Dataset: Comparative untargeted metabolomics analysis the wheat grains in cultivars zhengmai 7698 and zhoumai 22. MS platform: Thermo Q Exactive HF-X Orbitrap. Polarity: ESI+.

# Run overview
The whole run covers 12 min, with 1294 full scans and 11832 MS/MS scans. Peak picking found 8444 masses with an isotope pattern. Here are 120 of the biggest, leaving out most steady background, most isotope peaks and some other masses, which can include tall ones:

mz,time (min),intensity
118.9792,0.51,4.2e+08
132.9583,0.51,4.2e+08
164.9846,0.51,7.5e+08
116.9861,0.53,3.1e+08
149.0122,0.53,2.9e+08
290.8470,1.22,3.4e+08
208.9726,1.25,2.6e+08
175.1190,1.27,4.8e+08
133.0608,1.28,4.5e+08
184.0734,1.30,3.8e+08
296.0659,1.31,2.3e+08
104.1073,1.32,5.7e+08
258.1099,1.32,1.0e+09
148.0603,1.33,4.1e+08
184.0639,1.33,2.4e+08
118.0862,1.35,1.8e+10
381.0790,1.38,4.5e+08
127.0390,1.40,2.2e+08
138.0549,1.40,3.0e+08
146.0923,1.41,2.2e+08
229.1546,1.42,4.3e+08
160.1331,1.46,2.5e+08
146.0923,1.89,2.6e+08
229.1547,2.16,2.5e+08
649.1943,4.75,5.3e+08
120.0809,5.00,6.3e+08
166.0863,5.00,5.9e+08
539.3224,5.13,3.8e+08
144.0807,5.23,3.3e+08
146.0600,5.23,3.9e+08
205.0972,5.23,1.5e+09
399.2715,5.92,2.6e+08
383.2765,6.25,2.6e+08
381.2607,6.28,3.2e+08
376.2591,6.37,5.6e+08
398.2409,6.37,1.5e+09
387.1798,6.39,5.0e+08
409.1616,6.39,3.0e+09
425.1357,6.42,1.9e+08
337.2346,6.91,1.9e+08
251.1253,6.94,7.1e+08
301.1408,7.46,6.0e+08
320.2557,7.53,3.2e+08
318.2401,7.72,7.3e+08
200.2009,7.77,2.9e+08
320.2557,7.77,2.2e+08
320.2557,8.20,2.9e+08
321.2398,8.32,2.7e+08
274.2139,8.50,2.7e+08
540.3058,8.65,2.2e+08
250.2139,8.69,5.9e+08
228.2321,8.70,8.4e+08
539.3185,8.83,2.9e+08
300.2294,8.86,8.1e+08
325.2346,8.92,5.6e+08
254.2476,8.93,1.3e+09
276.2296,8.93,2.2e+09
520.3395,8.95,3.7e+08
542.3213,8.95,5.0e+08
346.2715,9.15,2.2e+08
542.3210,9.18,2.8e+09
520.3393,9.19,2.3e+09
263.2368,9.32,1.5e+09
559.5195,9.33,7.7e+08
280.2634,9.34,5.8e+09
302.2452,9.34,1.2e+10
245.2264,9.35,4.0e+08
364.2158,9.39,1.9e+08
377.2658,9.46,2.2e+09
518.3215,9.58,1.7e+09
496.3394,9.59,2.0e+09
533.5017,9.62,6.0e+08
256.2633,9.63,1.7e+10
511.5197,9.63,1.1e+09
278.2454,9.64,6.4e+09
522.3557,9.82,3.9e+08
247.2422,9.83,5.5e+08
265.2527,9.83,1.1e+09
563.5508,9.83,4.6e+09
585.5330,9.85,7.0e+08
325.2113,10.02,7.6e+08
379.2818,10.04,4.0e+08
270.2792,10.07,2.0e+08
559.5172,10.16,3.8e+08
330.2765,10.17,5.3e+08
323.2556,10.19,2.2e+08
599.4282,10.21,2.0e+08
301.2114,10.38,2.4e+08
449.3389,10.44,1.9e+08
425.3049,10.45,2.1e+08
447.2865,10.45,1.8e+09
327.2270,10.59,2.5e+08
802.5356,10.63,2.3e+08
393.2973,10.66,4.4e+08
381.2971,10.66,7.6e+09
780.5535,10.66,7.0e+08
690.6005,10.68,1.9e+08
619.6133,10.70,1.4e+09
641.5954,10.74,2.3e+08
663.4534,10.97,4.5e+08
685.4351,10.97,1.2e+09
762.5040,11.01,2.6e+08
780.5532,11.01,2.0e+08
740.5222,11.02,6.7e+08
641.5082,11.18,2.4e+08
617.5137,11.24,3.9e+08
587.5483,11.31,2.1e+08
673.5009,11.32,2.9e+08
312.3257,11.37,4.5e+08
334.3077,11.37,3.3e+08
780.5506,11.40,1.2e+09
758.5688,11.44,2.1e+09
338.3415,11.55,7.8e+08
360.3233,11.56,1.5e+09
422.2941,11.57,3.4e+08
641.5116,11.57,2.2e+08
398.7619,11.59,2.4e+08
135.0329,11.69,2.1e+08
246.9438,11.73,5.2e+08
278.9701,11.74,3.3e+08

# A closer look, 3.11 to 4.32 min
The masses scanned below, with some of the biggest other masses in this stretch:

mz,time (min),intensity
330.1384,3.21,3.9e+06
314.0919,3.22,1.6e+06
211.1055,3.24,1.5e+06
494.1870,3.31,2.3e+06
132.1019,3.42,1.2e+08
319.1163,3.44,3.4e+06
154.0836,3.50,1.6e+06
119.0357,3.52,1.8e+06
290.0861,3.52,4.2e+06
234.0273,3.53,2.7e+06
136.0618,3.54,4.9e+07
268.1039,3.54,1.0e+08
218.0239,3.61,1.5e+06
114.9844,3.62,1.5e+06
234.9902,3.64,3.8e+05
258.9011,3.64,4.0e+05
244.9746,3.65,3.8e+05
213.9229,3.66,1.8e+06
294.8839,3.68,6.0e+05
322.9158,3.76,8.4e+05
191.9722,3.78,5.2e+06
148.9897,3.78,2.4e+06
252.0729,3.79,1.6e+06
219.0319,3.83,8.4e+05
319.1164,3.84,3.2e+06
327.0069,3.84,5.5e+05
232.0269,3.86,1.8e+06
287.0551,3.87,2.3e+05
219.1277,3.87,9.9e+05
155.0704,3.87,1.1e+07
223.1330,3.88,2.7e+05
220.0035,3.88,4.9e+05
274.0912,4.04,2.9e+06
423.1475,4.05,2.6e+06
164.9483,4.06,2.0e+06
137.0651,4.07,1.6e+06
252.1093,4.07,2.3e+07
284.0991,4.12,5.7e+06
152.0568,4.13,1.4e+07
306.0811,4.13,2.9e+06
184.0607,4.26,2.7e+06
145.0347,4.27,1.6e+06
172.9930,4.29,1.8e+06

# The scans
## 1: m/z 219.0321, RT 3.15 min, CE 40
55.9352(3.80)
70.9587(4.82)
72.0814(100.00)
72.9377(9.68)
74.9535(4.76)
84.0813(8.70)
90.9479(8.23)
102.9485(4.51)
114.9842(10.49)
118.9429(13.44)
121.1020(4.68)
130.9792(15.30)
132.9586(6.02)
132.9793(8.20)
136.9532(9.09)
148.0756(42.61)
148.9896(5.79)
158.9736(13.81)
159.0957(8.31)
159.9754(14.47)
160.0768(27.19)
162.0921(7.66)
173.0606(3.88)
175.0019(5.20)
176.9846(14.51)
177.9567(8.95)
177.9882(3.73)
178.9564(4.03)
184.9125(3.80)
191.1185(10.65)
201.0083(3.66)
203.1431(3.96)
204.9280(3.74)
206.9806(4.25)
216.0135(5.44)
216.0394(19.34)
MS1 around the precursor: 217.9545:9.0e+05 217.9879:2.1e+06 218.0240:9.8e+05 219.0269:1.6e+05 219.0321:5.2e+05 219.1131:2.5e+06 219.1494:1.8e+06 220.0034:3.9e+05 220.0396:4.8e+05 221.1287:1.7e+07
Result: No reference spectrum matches. No confident formula. The spectrum may be mixed.

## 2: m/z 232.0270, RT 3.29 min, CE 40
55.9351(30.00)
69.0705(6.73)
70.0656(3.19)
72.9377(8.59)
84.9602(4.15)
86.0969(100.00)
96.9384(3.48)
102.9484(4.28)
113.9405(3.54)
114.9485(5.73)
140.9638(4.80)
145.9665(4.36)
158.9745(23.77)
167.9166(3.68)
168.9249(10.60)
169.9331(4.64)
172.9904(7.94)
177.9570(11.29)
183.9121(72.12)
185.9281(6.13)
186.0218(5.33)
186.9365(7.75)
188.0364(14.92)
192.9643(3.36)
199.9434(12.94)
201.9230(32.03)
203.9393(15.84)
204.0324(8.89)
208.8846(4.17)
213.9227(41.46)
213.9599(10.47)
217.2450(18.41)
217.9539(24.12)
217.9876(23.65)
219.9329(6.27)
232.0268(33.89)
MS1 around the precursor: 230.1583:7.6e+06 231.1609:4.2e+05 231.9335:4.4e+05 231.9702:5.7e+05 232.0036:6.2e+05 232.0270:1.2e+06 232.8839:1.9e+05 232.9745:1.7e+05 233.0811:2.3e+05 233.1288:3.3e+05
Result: Reads as inorganic or metal-containing ion. Confidence 0.80. The spectrum may be mixed.

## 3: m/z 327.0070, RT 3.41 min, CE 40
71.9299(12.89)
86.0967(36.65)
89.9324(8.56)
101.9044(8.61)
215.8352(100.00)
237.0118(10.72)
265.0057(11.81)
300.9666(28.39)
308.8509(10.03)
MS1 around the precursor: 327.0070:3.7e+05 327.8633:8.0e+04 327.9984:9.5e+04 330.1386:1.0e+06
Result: Reads as inorganic or metal-containing ion. Confidence 0.65.

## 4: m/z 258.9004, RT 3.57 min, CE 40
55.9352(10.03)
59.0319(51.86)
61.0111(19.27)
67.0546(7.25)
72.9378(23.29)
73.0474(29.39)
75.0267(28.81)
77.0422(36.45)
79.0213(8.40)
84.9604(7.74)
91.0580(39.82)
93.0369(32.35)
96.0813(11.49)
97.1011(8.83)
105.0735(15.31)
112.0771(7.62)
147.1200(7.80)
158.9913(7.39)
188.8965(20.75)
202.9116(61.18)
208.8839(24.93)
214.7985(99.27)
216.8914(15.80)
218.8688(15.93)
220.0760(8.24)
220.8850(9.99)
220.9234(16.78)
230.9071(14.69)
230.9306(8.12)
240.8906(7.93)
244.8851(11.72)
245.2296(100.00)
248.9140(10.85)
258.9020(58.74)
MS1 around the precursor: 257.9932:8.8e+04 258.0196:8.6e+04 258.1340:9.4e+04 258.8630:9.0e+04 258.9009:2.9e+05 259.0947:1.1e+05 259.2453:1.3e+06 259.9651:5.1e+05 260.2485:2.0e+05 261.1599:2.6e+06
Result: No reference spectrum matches. No confident formula. The spectrum may be mixed.

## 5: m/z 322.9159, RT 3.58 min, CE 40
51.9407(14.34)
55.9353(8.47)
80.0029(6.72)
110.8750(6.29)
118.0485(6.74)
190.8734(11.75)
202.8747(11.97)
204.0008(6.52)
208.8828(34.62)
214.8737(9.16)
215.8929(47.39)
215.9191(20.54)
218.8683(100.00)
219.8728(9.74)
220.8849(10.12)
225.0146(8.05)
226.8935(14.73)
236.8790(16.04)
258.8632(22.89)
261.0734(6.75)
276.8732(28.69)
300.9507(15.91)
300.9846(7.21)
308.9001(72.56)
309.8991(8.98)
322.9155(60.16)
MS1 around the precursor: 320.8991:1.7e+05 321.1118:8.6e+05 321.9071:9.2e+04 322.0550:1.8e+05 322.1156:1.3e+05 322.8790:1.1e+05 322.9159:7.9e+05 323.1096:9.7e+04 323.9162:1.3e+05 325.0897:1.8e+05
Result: Reads as inorganic or metal-containing ion. Confidence 0.80.

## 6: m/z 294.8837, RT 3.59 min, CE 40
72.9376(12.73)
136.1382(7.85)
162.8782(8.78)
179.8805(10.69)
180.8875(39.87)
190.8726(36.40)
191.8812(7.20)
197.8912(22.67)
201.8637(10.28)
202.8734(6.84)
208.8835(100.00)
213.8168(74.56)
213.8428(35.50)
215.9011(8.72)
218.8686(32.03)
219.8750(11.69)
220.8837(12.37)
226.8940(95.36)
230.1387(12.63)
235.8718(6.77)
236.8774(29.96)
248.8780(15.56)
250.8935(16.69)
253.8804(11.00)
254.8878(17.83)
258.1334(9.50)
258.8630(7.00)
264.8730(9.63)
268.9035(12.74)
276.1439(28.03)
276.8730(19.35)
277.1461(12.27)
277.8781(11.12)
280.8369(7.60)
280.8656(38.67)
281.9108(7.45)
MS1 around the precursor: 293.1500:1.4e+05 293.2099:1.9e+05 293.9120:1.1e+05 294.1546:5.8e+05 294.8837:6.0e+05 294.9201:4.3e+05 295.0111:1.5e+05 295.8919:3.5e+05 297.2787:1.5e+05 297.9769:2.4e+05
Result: Reads as inorganic or metal-containing ion. Confidence 0.80. The spectrum may be mixed.

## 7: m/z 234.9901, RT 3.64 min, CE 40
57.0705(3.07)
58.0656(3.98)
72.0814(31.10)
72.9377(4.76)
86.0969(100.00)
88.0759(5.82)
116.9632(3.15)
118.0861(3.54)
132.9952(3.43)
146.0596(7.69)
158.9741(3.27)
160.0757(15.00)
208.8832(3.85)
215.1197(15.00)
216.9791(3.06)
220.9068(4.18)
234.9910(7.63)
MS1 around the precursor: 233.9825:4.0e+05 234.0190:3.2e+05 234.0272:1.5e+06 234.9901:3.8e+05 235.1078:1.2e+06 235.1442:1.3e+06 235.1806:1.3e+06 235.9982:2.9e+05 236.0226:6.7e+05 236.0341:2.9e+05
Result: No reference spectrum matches. No confident formula. The spectrum may be mixed.

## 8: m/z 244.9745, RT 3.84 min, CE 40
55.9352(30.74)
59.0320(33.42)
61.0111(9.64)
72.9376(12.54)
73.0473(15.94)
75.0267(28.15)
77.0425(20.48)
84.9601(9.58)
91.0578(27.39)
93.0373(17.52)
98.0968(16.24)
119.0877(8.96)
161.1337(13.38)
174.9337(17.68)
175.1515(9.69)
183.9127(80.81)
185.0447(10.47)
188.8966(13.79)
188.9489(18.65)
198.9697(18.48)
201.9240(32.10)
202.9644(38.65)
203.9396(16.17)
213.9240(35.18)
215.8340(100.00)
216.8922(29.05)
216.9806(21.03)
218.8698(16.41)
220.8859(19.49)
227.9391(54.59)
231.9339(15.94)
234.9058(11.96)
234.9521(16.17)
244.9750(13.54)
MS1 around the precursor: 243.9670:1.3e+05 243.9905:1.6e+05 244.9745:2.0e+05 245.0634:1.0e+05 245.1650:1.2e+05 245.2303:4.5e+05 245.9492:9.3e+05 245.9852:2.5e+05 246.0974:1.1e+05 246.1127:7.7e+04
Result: Reads as inorganic or metal-containing ion. Confidence 0.80. The spectrum may be mixed.

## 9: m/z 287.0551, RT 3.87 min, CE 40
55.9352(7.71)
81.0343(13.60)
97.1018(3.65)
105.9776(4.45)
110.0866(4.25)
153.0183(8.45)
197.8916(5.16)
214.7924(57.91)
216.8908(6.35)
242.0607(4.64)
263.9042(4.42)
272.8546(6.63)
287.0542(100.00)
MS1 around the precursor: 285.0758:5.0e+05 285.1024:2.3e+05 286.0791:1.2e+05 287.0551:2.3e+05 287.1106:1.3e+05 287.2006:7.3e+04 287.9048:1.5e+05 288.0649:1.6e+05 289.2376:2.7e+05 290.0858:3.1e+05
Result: Reads as inorganic or metal-containing ion. Confidence 0.65.

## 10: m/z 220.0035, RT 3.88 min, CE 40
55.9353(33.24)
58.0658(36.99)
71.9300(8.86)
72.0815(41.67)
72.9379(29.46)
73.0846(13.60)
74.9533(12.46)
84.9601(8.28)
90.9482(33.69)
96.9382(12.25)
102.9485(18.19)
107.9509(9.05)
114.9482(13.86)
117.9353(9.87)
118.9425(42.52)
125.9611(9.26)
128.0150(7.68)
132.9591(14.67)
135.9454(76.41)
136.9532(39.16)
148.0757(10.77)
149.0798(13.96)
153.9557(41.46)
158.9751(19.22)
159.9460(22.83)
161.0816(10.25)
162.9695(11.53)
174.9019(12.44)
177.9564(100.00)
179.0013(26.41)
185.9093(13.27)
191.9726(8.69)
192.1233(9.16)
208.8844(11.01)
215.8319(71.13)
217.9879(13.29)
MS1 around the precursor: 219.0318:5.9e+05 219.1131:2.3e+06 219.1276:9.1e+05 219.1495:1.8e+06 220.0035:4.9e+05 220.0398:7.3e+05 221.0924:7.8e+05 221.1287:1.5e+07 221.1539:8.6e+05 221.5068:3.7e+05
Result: Reads as inorganic or metal-containing ion. Confidence 0.80. The spectrum may be mixed.

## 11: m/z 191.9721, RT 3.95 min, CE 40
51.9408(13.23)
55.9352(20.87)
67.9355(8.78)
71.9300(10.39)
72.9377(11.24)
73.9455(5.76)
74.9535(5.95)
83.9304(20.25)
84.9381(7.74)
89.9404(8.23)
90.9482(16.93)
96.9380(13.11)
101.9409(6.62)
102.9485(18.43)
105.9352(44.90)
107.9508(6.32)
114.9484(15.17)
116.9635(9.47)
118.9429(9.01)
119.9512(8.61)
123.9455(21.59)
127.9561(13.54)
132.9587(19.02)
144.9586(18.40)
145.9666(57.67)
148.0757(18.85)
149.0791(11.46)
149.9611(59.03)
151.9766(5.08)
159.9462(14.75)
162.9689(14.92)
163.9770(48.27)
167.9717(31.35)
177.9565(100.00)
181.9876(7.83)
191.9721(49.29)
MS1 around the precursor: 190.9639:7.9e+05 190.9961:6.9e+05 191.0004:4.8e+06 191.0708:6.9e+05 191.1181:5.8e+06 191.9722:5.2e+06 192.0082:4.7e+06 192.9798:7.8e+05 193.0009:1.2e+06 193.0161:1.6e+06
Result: Reads as inorganic or metal-containing ion. Confidence 0.80. The spectrum may be mixed.

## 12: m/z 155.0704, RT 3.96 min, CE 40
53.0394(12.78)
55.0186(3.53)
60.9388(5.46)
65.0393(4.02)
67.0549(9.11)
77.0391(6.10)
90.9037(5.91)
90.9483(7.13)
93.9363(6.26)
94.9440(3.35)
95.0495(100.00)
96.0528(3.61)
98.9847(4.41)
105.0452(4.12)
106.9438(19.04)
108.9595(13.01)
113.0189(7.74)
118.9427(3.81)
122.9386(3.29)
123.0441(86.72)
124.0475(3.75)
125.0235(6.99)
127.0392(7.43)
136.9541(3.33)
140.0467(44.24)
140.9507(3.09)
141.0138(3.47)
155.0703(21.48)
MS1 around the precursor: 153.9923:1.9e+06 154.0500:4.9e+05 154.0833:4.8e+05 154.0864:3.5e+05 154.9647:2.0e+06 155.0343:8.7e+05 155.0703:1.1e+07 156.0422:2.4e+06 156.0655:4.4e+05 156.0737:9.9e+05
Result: Composition C8H11O3+; not identified further. May be an in-source fragment. Confidence 1.00.
Peak assignments: 53.0394 = C4H5+ | 65.0393 = C5H5+ | 67.0549 = C5H7+ | 77.0391 = C6H5+ | 95.0495 = C6H7O+ | 123.0441 = C7H7O2+ | 125.0235 = C6H5O3+ | 127.0392 = C6H7O3+ | 140.0467 = C7H8O3+• | 155.0703 = C8H11O3+ precursor

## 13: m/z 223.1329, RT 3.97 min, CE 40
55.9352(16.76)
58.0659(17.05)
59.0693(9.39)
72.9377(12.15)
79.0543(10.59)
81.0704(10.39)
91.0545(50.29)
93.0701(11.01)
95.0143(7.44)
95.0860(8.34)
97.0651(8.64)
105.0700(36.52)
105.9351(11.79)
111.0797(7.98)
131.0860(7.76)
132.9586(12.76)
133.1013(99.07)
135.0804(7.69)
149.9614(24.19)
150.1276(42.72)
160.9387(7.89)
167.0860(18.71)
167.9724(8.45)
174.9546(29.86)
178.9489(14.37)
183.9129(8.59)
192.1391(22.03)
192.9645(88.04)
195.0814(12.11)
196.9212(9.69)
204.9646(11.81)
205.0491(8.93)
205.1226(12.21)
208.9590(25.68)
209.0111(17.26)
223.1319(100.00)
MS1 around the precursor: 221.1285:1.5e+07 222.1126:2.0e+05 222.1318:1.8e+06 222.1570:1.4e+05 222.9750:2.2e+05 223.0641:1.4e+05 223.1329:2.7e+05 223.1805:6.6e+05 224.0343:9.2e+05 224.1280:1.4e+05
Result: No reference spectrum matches. No confident formula. Fragments with one fitting formula: 150.1276 C10H16N+, 133.1013 C10H13+, 131.0860 C10H11+, 105.0700 C8H9+, 97.0651 C6H9O+, 95.0860 C7H11+, 93.0701 C7H9+, 91.0545 C7H7+, 81.0704 C6H9+, 79.0543 C6H7+, 58.0659 C3H8N+. Commonly read as 91.0545 (benzyl or tropylium), though other structures fit. The spectrum may be mixed.

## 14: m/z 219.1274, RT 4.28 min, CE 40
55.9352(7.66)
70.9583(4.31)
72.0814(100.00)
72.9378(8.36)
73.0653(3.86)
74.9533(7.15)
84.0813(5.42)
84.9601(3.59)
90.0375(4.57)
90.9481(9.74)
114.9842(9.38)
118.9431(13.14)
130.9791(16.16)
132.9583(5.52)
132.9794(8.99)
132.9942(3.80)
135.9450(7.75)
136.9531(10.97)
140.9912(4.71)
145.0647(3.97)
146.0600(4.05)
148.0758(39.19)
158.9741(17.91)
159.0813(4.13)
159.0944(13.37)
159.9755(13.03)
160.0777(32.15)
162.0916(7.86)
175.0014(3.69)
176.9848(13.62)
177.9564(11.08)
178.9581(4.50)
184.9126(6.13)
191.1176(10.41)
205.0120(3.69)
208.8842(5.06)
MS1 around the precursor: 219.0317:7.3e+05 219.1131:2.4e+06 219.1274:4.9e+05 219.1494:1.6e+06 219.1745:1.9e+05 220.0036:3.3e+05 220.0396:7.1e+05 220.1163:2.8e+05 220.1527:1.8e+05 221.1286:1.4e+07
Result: Ion formula probably C8H19N4OS+. The call may need more than this one scan. The spectrum may be mixed.

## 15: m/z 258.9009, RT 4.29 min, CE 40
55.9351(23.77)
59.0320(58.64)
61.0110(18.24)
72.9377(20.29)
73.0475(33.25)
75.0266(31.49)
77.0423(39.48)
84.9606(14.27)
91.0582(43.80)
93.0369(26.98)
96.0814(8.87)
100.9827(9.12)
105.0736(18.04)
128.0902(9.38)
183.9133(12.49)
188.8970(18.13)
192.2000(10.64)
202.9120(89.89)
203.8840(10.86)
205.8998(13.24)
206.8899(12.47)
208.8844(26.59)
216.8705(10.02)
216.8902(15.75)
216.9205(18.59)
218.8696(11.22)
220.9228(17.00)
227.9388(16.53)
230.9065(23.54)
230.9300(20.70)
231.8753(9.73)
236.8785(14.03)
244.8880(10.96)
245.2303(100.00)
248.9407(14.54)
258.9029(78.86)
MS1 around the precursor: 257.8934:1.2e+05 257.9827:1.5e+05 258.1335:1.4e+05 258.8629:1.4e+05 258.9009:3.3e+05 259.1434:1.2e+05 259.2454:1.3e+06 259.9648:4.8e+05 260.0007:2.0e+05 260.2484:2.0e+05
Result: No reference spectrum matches. No confident formula. The spectrum may be mixed.

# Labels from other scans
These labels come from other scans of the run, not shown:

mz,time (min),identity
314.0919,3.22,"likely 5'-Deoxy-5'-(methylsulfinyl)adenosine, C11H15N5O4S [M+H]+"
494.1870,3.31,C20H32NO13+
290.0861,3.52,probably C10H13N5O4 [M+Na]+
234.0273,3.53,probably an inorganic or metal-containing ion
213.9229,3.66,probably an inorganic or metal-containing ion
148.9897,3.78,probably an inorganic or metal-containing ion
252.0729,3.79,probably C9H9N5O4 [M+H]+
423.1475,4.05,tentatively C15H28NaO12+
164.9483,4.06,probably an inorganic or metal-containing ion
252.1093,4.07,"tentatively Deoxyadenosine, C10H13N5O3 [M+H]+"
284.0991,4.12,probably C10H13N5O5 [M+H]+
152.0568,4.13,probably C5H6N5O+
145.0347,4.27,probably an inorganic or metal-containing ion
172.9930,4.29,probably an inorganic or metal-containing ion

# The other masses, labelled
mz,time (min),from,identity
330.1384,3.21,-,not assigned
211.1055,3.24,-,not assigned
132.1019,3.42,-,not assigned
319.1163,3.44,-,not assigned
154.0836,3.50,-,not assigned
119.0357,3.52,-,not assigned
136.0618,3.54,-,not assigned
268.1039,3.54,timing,probably [M+H]+ of the molecule that gives 290.0861 (C10H13N5O4)
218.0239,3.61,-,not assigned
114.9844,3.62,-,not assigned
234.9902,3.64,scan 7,not assigned
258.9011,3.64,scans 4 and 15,not assigned
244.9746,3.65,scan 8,probably an inorganic or metal-containing ion
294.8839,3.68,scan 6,probably an inorganic or metal-containing ion
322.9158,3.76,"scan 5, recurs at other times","probably an inorganic or metal-containing ion (perhaps background, or a peak's tail)"
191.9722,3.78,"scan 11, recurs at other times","probably an inorganic or metal-containing ion (perhaps background, or a peak's tail)"
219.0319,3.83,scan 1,not assigned
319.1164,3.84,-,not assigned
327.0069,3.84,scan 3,probably an inorganic or metal-containing ion
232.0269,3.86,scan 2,probably an inorganic or metal-containing ion
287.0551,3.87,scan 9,probably an inorganic or metal-containing ion
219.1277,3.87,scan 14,tentatively C8H19N4OS+ (the spectrum may be mixed)
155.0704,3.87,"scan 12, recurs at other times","C8H11O3+ (perhaps background, or a peak's tail)"
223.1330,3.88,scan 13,not assigned
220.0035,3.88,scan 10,probably an inorganic or metal-containing ion
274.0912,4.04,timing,probably [M+Na]+ of the molecule that gives 252.1093 (tentatively Deoxyadenosine)
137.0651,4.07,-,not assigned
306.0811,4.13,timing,probably [M+Na]+ of the molecule that gives 284.0991 (C10H13N5O5)
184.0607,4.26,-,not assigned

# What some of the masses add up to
- At 3.52 min, 2 masses probably come from one molecule, C10H13N5O4: 290.0861 [M+Na]+ and 268.1039 [M+H]+.
- At 4.07 min, 2 masses probably come from one molecule, tentatively Deoxyadenosine (C10H13N5O3): 252.1093 [M+H]+ and 274.0912 [M+Na]+.
- At 4.12 min, 2 masses probably come from one molecule, C10H13N5O5: 284.0991 [M+H]+ and 306.0811 [M+Na]+.